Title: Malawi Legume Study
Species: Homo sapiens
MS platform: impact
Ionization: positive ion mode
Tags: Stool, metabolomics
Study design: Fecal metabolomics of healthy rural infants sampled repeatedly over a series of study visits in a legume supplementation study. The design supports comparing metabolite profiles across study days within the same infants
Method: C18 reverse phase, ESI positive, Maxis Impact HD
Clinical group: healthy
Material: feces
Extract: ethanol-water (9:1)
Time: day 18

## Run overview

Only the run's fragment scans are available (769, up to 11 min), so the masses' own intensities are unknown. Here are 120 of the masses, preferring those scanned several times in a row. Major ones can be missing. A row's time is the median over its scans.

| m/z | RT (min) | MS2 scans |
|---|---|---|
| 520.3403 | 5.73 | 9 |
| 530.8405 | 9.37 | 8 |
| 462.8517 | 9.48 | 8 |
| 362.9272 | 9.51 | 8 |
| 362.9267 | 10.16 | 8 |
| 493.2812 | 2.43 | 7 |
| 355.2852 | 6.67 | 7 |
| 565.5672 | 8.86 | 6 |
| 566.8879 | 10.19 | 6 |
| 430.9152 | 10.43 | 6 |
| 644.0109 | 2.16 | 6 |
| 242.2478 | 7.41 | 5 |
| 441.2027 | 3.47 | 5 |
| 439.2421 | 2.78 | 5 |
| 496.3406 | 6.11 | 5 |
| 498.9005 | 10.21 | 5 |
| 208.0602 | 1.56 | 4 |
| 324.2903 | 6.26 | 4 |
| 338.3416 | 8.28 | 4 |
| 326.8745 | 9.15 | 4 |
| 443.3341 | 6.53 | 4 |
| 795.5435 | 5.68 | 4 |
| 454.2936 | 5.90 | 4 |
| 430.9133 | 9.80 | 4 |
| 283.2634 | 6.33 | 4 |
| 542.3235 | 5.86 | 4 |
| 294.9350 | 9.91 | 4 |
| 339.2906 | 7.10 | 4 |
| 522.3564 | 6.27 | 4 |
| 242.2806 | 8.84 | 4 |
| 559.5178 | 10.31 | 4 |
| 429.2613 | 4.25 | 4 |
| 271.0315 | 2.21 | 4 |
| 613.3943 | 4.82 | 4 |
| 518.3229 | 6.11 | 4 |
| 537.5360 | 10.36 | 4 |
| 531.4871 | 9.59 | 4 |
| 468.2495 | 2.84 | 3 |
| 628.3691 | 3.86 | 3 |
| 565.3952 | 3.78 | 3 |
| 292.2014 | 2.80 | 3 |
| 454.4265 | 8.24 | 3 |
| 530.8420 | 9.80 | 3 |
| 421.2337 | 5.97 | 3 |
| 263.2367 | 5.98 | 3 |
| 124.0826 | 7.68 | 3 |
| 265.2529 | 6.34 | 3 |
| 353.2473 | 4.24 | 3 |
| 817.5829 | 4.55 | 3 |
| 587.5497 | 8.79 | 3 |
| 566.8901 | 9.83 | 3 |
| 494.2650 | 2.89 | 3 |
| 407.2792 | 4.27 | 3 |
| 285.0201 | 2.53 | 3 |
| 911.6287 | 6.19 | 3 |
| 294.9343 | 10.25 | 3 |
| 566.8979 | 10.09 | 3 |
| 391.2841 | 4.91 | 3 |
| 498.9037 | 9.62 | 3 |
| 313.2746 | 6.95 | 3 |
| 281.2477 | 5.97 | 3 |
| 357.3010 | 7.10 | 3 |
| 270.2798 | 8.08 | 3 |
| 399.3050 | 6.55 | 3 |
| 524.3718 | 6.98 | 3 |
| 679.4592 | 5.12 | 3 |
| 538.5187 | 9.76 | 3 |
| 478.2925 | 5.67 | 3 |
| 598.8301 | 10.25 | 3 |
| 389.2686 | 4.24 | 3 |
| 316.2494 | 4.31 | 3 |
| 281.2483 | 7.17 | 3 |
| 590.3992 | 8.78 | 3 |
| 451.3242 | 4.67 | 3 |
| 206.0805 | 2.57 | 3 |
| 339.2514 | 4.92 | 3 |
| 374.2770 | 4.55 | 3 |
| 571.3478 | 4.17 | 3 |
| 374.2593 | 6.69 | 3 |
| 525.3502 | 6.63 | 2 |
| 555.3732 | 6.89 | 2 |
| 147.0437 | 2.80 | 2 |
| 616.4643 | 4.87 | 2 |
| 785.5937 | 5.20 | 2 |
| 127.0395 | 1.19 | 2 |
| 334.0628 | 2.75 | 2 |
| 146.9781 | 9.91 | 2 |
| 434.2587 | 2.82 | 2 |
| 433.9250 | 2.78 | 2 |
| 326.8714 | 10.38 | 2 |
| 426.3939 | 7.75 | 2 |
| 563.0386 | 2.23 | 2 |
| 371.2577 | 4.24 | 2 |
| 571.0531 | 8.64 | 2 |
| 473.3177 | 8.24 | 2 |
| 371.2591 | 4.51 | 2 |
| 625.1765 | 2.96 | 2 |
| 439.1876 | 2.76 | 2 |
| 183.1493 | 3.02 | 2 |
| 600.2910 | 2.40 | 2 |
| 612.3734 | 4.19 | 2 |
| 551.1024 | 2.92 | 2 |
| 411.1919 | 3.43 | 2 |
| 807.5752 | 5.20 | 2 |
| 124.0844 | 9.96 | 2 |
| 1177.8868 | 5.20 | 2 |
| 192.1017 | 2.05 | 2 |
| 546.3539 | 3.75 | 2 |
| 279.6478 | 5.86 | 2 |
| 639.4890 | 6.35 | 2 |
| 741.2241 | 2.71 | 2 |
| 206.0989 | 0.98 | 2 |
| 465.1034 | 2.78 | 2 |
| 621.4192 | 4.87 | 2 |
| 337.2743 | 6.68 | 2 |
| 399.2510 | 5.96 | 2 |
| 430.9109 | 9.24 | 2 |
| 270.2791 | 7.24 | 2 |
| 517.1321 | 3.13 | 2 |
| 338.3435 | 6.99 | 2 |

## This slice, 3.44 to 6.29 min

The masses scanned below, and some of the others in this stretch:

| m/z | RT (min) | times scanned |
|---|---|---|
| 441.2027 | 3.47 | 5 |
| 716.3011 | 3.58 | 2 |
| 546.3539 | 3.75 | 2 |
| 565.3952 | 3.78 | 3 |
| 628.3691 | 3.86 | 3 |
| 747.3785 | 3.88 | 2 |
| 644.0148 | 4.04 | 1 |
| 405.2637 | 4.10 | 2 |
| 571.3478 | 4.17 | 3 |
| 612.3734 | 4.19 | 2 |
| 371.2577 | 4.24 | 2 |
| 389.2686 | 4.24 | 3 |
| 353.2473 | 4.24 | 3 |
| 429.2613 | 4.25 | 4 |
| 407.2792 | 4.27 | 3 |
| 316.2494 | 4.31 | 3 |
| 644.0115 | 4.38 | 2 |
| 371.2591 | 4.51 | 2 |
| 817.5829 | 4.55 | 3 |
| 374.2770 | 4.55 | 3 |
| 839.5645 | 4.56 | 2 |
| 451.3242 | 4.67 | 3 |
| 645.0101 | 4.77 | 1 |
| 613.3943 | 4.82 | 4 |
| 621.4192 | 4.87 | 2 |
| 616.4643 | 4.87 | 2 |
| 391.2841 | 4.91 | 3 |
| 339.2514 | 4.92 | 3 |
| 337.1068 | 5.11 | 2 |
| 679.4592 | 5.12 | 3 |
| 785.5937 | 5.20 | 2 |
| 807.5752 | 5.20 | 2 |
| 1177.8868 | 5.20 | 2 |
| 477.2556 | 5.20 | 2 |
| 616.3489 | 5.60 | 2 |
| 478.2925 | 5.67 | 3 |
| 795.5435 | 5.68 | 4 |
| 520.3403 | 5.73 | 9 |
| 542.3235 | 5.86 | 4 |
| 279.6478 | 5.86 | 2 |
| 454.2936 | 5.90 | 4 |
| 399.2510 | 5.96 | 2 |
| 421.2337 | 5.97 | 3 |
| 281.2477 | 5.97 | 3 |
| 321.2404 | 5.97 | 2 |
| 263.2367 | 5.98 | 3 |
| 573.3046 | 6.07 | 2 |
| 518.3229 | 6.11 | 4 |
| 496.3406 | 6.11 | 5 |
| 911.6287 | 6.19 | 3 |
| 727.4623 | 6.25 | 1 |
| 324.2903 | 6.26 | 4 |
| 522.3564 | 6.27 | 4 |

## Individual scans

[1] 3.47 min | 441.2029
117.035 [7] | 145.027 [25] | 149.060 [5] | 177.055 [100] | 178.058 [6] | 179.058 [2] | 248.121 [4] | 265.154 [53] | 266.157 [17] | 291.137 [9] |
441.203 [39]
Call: Formula C24H28N2O6, ion [M+H]+. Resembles Diferuloyl putrescine (COc1cc(C=CC(=O)NCCCCNC(=O)C=Cc2ccc(O)c(OC)c2)ccc1O) but not peak for peak; possibly an isomer.
Peaks: 441.203 precursor | 291.137 C20H19O2+ | 265.154 C14H21N2O3+ | 177.055 C10H9O3+ | 149.060 C9H9O2+

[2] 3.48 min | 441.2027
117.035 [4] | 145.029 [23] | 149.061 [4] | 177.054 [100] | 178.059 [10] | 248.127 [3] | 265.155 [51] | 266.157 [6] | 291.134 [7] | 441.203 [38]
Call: [M+H]+, C24H28N2O6, COc1cc(C=CC(=O)NCCCCNC(=O)C=Cc2ccc(O)c(OC)c2)ccc1O, Diferuloyl putrescine [level 2].
Peaks: 441.203 precursor | 291.134 C15H19N2O4+ (*C(=O)NCCCCNC(=O)C=Cc1ccc(O)c(OC)c1) | 265.155 C14H21N2O3+ (*NCCCCNC(=O)C=Cc1ccc(O)c(OC)c1) | 248.127 C14H18NO3+ (*CCCCNC(=O)C=Cc1ccc(O)c(OC)c1) | 177.054 C10H9O3+ feruloyl acylium | 145.029 C9H5O2+

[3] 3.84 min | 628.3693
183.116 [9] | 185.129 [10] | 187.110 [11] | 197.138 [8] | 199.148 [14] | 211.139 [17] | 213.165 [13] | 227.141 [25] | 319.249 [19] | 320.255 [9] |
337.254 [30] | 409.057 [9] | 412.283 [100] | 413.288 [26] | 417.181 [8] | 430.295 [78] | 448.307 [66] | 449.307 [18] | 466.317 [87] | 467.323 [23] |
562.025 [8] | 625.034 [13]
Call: Ion C32H54NO11+, likely [M+H]+ of C32H53NO11; structure open. Likely class: Steroids and steroid derivatives.
Peaks: 466.317 C26H44NO6+ | 448.307 C26H42NO5+ | 430.295 C26H40NO4+ | 412.283 C23H40O6+• | 337.254 C24H33O+ | 319.249 C17H35O5+ | 213.165 C16H21+ | 199.148 C15H19+ | 183.116 C14H15+
Ranked candidates for C32H53NO11 [M+H]+: CC(CCC(=O)NCC(=O)O)C1CCC2C3C(O)CC4CC(OC5OC(CO)C(O)C(O)C5O)CCC4(C)C3CC(O)C12C (in silico) (8%) | CC(CCC(=O)NCC(=O)O)C1CCC2C3C(O)CC4CC(O)CCC4(C)C3CC(OC3OC(CO)C(O)C(O)C3O)C12C (in silico) (5%) | CC(CCC(=O)NCC(=O)O)C1CCC2C3C(OC4OC(CO)C(O)C(O)C4O)CC4CC(O)CCC4(C)C3CC(O)C12C (in silico) (3%) | other (84%)

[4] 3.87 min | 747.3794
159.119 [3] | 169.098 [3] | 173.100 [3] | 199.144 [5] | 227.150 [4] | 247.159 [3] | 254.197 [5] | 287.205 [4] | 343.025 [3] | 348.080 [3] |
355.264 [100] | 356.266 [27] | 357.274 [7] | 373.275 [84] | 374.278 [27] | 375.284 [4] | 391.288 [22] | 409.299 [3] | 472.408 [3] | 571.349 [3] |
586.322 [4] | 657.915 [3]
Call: Ion C36H59O16+, likely [M+H]+ of C36H58O16; structure open.
Peaks: 373.275 C24H37O3+ | 355.264 C24H35O2+
Ranked candidates for C36H58O16 [M+H]+: CC(CCC(=O)O)C1CCC2C3C(O)CC4CC(OC5OC(C(=O)O)C(OC6OC(CO)C(O)C(O)C6O)C(O)C5O)CCC4(C)C3CC(O)C12C (in silico) (9%) | CC(CCC(=O)O)C1CCC2C3C(O)CC4CC(OC5OC(C(=O)O)C(O)C(OC6OC(CO)C(O)C(O)C6O)C5O)CCC4(C)C3CC(O)C12C (in silico) (7%) | other (84%)

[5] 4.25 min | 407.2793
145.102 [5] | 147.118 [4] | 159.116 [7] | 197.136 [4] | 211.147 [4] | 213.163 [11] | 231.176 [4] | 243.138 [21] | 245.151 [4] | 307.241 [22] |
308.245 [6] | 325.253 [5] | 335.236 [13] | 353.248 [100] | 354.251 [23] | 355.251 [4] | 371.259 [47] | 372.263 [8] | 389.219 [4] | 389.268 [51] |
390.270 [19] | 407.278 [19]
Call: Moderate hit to 3-alpha-7-beta-12-keto, C12CCC(C(C)CCC(=O)O)C1(C)C(=O)CC1C2C(O)CC2CC(O)CCC21C; C24H38O5 as [M+H]+. The formula is firmer than the structure. Ambiguous: 7-Ketodeoxycholic acid (CC(CCC(=O)O)C1CCC2C3C(=O)CC4CC(O)CCC4(C)C3CC(O)C12C) fits too.
Peaks: 407.278 precursor | 389.268 C24H37O4+ (H2O lost) | 371.259 C24H35O3+ (2 H2O lost) | 353.248 C24H33O2+ (3 H2O lost) | 335.236 C24H31O+ | 325.253 C23H33O+ | 307.241 C23H31+ | 231.176 C16H23O+ | 213.163 C16H21+ | 147.118 C11H15+ | 145.102 C11H13+

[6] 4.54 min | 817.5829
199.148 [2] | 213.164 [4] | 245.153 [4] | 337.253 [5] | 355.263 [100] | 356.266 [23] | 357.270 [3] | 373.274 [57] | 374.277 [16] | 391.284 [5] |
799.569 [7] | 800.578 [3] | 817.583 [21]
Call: Ion formula C48H81O10+; adduct and structure open.
Peaks: 817.583 precursor | 799.569 C48H79O9+ (H2O lost) | 391.284 C24H39O4+ | 373.274 C24H37O3+ | 355.263 C24H35O2+ | 337.253 C24H33O+

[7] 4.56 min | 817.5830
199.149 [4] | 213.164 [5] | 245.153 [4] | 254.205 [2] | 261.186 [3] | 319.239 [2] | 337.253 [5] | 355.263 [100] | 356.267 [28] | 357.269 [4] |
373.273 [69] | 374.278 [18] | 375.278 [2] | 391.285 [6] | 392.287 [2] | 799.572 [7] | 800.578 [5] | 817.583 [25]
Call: Ion formula C48H81O10+; adduct and structure open. Likely class: Steroids and steroid derivatives.
Peaks: 817.583 precursor | 799.572 C48H79O9+ (H2O lost) | 391.285 C24H39O4+ | 373.273 C24H37O3+ | 355.263 C24H35O2+ | 337.253 C24H33O+ | 245.153 C16H21O2+ | 213.164 C16H21+

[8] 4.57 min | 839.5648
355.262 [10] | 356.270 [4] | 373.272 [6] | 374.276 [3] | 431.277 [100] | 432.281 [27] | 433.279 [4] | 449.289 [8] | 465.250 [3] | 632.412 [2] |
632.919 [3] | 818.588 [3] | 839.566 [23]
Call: Ion formula C48H80NaO10+; adduct and structure open.

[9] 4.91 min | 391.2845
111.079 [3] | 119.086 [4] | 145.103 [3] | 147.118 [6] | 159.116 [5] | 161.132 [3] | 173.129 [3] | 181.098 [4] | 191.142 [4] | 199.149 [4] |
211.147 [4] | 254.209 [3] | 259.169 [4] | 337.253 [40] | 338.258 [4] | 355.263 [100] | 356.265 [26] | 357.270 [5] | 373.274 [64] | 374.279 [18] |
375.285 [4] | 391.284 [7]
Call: [M+H]+ of C24H38O4. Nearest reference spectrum 3a,7k-chenodeoxy-cholic-acid, CC(CCC(=O)O)C1CCC2C3C(=O)CC4CC(O)CCC4(C)C3CCC12C; the fit is partial, so an isomer is as likely.
Peaks: 391.284 precursor | 373.274 C24H37O3+ (H2O lost) | 355.263 C24H35O2+ (2 H2O lost) | 337.253 C24H33O+ (3 H2O lost) | 259.169 C17H23O2+ | 199.149 C15H19+ | 191.142 C13H19O+ | 159.116 C12H15+

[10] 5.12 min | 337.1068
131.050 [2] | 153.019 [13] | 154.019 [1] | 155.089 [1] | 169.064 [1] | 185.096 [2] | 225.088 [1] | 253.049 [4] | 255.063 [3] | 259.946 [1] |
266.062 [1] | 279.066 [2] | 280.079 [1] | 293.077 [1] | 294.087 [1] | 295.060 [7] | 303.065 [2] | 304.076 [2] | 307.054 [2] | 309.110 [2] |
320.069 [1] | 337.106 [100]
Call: Ion C20H17O5+, likely [M+H]+ of C20H16O5; structure open.
Peaks: 337.106 precursor | 303.065 C19H11O4+ | 295.060 C17H11O5+ (C3H6 lost) | 279.066 C17H11O4+ (C3H6O lost) | 253.049 C15H9O4+ (C5H8O lost) | 185.096 C13H13O+ | 169.064 C12H9O+ | 153.019 C7H5O4+
Ranked candidates for C20H16O5 [M+H]+: Isoderrone, CC1(C)C=Cc2ccc(-c3coc4cc(O)cc(O)c4c3=O)cc2O1 (37%) | C=C(C)C=Cc1cc(-c2coc3cc(O)cc(O)c3c2=O)ccc1O (7%) | C=CC(=C)Cc1cc(-c2coc3cc(O)cc(O)c3c2=O)ccc1O (5%) | other (51%)

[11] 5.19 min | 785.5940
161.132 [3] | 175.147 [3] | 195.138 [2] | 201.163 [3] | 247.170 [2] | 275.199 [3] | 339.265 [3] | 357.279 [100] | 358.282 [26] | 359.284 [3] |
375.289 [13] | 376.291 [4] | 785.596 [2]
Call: Ion formula C48H81O8+; adduct and structure open. Likely class: Steroids and steroid derivatives.
Peaks: 785.596 precursor | 375.289 C24H39O3+ | 357.279 C24H37O2+

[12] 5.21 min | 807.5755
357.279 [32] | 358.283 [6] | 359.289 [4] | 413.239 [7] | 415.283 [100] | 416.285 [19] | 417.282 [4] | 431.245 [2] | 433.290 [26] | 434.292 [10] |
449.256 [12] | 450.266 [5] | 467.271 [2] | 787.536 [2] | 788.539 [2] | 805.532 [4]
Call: Ion formula C48H80NaO8+; adduct and structure open.
Peaks: 449.256 C25H37O7+ | 357.279 C24H37O2+

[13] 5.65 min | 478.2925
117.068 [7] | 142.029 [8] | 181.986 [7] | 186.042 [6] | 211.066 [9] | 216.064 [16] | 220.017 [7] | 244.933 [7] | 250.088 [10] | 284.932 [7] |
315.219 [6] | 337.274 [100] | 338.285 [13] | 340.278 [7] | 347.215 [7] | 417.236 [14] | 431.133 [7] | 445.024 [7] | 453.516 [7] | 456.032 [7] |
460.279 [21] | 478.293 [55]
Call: LPE 18:2, C23H44NO7P, [M+H]+; lysophosphatidylethanolamine by its class-specific fragments.
Peaks: 478.293 precursor | 337.274 C21H37O3+ | 216.064 C5H15NO6P+

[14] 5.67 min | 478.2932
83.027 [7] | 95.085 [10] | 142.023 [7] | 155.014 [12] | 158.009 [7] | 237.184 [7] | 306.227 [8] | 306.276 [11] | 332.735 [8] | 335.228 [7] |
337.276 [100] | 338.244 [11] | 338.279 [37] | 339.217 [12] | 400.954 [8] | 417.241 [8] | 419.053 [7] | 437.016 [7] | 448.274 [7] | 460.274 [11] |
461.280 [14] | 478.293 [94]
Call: Level 3: LPE 18:2 | C23H44NO7P | [M+H]+.
Peaks: 478.293 precursor | 417.241 C21H38O6P+ (C2H7NO lost) | 338.244 C16H37NO4P+ | 337.276 C21H37O3+ | 237.184 C15H25O2+ | 95.085 C7H11+

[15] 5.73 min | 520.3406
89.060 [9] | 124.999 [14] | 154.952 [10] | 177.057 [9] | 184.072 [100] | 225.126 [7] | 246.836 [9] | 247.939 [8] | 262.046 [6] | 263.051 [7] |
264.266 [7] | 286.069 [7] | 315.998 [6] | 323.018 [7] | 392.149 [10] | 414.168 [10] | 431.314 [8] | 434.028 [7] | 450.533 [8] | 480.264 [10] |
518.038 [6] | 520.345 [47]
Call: Ion formula C26H51NO7P+; adduct and structure open.
Peaks: 520.345 precursor | 262.046 C9H13NO6P+ | 225.126 C9H22O4P+ | 124.999 C2H6O4P+

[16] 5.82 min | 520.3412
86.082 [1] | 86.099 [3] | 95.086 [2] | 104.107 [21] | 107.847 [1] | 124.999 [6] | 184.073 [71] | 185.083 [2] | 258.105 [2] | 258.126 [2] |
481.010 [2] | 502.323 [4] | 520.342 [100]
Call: Level 3: LPC 18:2 | C26H50NO7P | [M+H]+.
Peaks: 520.342 precursor | 184.073 C5H15NO4P+ | 124.999 C2H6O4P+ | 104.107 C5H14NO+

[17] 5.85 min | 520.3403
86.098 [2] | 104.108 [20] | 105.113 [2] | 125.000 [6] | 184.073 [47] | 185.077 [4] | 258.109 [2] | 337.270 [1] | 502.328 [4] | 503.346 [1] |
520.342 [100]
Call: [M+H]+ of LPC 18:2, C26H50NO7P (rule-based lipid annotation).
Peaks: 520.342 precursor | 502.328 C26H49NO6P+ (H2O lost) | 258.109 C8H21NO6P+ | 184.073 C5H15NO4P+ | 125.000 C2H6O4P+ | 86.098 C5H12N+

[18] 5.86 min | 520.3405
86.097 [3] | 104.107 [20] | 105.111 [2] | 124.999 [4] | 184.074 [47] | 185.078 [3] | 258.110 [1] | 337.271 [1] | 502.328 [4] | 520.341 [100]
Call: [M+H]+ of LPC 18:2, C26H50NO7P (rule-based lipid annotation).
Peaks: 520.341 precursor | 502.328 C26H49NO6P+ (H2O lost) | 184.074 C5H15NO4P+ | 124.999 C2H6O4P+ | 104.107 C5H14NO+ | 86.097 C5H12N+

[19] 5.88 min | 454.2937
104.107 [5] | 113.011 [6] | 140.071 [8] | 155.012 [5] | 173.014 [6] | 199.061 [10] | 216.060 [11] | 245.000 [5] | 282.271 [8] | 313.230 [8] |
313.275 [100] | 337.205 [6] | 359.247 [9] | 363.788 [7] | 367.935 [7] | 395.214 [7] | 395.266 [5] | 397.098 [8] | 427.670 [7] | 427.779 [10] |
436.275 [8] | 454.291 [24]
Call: Fragments are those of a lysophosphatidylethanolamine. Mass fits LPE 16:0, C21H44NO7P, as [M+H]+. The spectrum gives chain length, not branching or attachment site.
Peaks: 454.291 precursor | 313.275 C19H37O3+ | 140.071 C7H10NO2+

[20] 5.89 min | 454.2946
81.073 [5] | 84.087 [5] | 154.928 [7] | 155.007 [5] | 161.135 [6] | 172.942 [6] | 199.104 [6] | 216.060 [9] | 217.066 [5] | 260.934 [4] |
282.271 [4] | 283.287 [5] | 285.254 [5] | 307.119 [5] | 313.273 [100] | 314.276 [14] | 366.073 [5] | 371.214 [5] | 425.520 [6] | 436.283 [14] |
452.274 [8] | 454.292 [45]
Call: Level 3: LPE 16:0 | C21H44NO7P | [M+H]+.
Peaks: 454.292 precursor | 436.283 C21H43NO6P+ (H2O lost) | 313.273 C19H37O3+

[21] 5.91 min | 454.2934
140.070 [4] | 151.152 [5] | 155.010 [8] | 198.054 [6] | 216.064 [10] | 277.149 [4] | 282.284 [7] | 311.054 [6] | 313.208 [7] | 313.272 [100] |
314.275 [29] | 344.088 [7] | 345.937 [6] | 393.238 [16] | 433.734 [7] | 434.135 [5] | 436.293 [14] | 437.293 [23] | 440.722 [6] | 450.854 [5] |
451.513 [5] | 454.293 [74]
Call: Lipid: LPE 16:0 (C21H44NO7P, [M+H]+). The spectrum gives chain length, not branching or attachment site.
Peaks: 454.293 precursor | 393.238 C19H38O6P+ (C2H7NO lost) | 313.272 C19H37O3+ | 216.064 C5H15NO6P+ | 155.010 C3H8O5P+ | 140.070 C7H10NO2+

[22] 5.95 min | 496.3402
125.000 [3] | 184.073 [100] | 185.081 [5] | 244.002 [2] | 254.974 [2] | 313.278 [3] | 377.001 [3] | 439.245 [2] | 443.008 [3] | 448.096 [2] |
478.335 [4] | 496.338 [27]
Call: Ion formula C24H51NO7P+; adduct and structure open. Likely class: Glycerophospholipids.
Peaks: 496.338 precursor | 185.081 C9H13O4+ | 184.073 C5H15NO4P+

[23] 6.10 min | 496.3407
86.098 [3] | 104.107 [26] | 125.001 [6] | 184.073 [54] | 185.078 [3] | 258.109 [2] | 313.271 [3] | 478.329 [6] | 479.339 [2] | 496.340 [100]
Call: lysophosphatidylcholine; LPC 16:0; C24H50NO7P; [M+H]+.
Peaks: 496.340 precursor | 478.329 C24H49NO6P+ (H2O lost) | 184.073 C5H15NO4P+ | 125.001 C2H6O4P+ | 104.107 C5H14NO+

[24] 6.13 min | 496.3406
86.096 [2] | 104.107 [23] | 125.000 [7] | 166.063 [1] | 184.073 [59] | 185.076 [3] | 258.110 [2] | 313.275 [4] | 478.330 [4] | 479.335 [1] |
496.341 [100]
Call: Level 3: LPC 16:0 | C24H50NO7P | [M+H]+.
Peaks: 496.341 precursor | 478.330 C24H49NO6P+ (H2O lost) | 313.275 C19H37O3+ | 184.073 C5H15NO4P+ | 125.000 C2H6O4P+ | 104.107 C5H14NO+

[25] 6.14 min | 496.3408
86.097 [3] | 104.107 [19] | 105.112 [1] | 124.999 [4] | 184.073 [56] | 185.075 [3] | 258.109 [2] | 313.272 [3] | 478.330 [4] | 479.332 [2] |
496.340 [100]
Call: LPC 16:0, C24H50NO7P, [M+H]+; lysophosphatidylcholine by its class-specific fragments. The spectrum gives chain length, not branching or attachment site.
Peaks: 496.340 precursor | 478.330 C24H49NO6P+ (H2O lost) | 313.272 C19H37O3+ | 184.073 C5H15NO4P+ | 124.999 C2H6O4P+ | 104.107 C5H14NO+ | 86.097 C5H12N+

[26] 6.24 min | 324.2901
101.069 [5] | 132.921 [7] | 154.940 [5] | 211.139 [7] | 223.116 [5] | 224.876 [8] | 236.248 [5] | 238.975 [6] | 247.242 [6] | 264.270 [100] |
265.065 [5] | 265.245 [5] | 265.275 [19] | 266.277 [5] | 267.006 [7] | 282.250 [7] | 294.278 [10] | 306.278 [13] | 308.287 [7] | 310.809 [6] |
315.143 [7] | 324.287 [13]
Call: Ion formula C20H38NO2+; adduct and structure open.
Peaks: 324.287 precursor | 306.278 C20H36NO+ (H2O lost) | 294.278 C19H36NO+ (CH2O lost) | 264.270 C18H34N+ (C2H4O2 lost) | 247.242 C18H31+ (C2H7NO2 lost)

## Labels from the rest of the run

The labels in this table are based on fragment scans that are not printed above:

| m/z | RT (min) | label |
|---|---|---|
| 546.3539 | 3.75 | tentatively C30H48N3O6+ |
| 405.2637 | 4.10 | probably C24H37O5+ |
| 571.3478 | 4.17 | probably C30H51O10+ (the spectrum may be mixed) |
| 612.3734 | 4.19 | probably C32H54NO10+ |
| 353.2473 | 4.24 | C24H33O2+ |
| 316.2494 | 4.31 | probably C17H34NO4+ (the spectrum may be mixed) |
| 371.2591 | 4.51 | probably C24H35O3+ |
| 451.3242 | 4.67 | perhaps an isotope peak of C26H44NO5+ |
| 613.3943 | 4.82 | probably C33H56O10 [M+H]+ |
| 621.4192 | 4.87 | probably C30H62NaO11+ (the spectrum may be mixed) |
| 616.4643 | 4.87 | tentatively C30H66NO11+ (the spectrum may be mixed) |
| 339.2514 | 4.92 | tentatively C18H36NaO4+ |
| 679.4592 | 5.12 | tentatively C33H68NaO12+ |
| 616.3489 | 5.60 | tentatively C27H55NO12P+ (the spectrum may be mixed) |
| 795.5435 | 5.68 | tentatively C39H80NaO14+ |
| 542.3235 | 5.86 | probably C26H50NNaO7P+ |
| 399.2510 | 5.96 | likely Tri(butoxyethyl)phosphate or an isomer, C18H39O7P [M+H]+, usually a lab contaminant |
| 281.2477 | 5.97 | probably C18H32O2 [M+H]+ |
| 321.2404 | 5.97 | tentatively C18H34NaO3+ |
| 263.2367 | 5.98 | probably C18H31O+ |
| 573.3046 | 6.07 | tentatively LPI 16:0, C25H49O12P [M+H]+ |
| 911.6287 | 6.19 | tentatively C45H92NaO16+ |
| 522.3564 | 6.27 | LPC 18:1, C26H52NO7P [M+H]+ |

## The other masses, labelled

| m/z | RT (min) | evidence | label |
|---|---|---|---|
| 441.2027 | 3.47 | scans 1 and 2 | putatively Diferuloyl putrescine, C24H28N2O6 [M+H]+ |
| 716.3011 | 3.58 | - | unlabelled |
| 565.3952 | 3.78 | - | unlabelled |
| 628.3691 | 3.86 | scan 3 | probably C32H53NO11 [M+H]+ |
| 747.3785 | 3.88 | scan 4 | probably C36H58O16 [M+H]+ |
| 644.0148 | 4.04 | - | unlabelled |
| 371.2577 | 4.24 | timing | probably [M+H-2H2O]+ of the molecule that gives 407.2792 (tentatively 3-alpha-7-beta-12-keto or an isomer) |
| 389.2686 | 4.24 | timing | probably [M+H-H2O]+ of the molecule that gives 407.2792 (tentatively 3-alpha-7-beta-12-keto or an isomer) |
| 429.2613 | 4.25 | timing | probably [M+Na]+ of the molecule that gives 407.2792 (tentatively 3-alpha-7-beta-12-keto or an isomer) |
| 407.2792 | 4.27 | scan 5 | tentatively 3-alpha-7-beta-12-keto or an isomer, C24H38O5 [M+H]+ |
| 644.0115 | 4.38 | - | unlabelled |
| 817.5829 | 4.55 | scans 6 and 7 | C48H81O10+ |
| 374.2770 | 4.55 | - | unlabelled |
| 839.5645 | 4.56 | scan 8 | C48H80NaO10+ |
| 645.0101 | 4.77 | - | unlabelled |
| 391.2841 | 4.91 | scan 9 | tentatively 3a,7k-chenodeoxy-cholic-acid or an isomer, C24H38O4 [M+H]+ |
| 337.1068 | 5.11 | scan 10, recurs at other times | probably C20H16O5 [M+H]+ (perhaps background, or a peak's tail) |
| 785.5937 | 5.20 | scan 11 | C48H81O8+ |
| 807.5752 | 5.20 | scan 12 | C48H80NaO8+ |
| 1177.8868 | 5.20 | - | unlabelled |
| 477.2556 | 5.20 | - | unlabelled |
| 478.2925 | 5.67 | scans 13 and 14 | LPE 18:2, C23H44NO7P [M+H]+ |
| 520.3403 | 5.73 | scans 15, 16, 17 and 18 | LPC 18:2, C26H50NO7P [M+H]+ |
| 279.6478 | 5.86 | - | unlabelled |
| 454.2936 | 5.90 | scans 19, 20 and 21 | LPE 16:0, C21H44NO7P [M+H]+ |
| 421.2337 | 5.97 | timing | probably [M+Na]+ of the molecule that gives 399.2510 (likely Tri(butoxyethyl)phosphate or an isomer), usually a lab contaminant |
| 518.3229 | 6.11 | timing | probably [M+Na]+ of the molecule that gives 496.3406 (LPC 16:0) |
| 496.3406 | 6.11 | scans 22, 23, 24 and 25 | LPC 16:0, C24H50NO7P [M+H]+ |
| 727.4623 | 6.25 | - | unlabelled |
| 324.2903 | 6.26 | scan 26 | C20H38NO2+ |

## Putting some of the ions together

- At 4.27 min, 4 masses probably come from one molecule, tentatively 3-alpha-7-beta-12-keto or an isomer (C24H38O5): 407.2792 [M+H]+, 429.2613 [M+Na]+, 389.2686 [M+H-H2O]+ and 371.2577 [M+H-2H2O]+.
- At 5.96 min, 2 masses probably come from one molecule, likely Tri(butoxyethyl)phosphate or an isomer (C18H39O7P), usually a lab contaminant: 399.2510 [M+H]+ and 421.2337 [M+Na]+.
- At 6.11 min, 2 masses probably come from one molecule, LPC 16:0 (C24H50NO7P): 496.3406 [M+H]+ and 518.3229 [M+Na]+.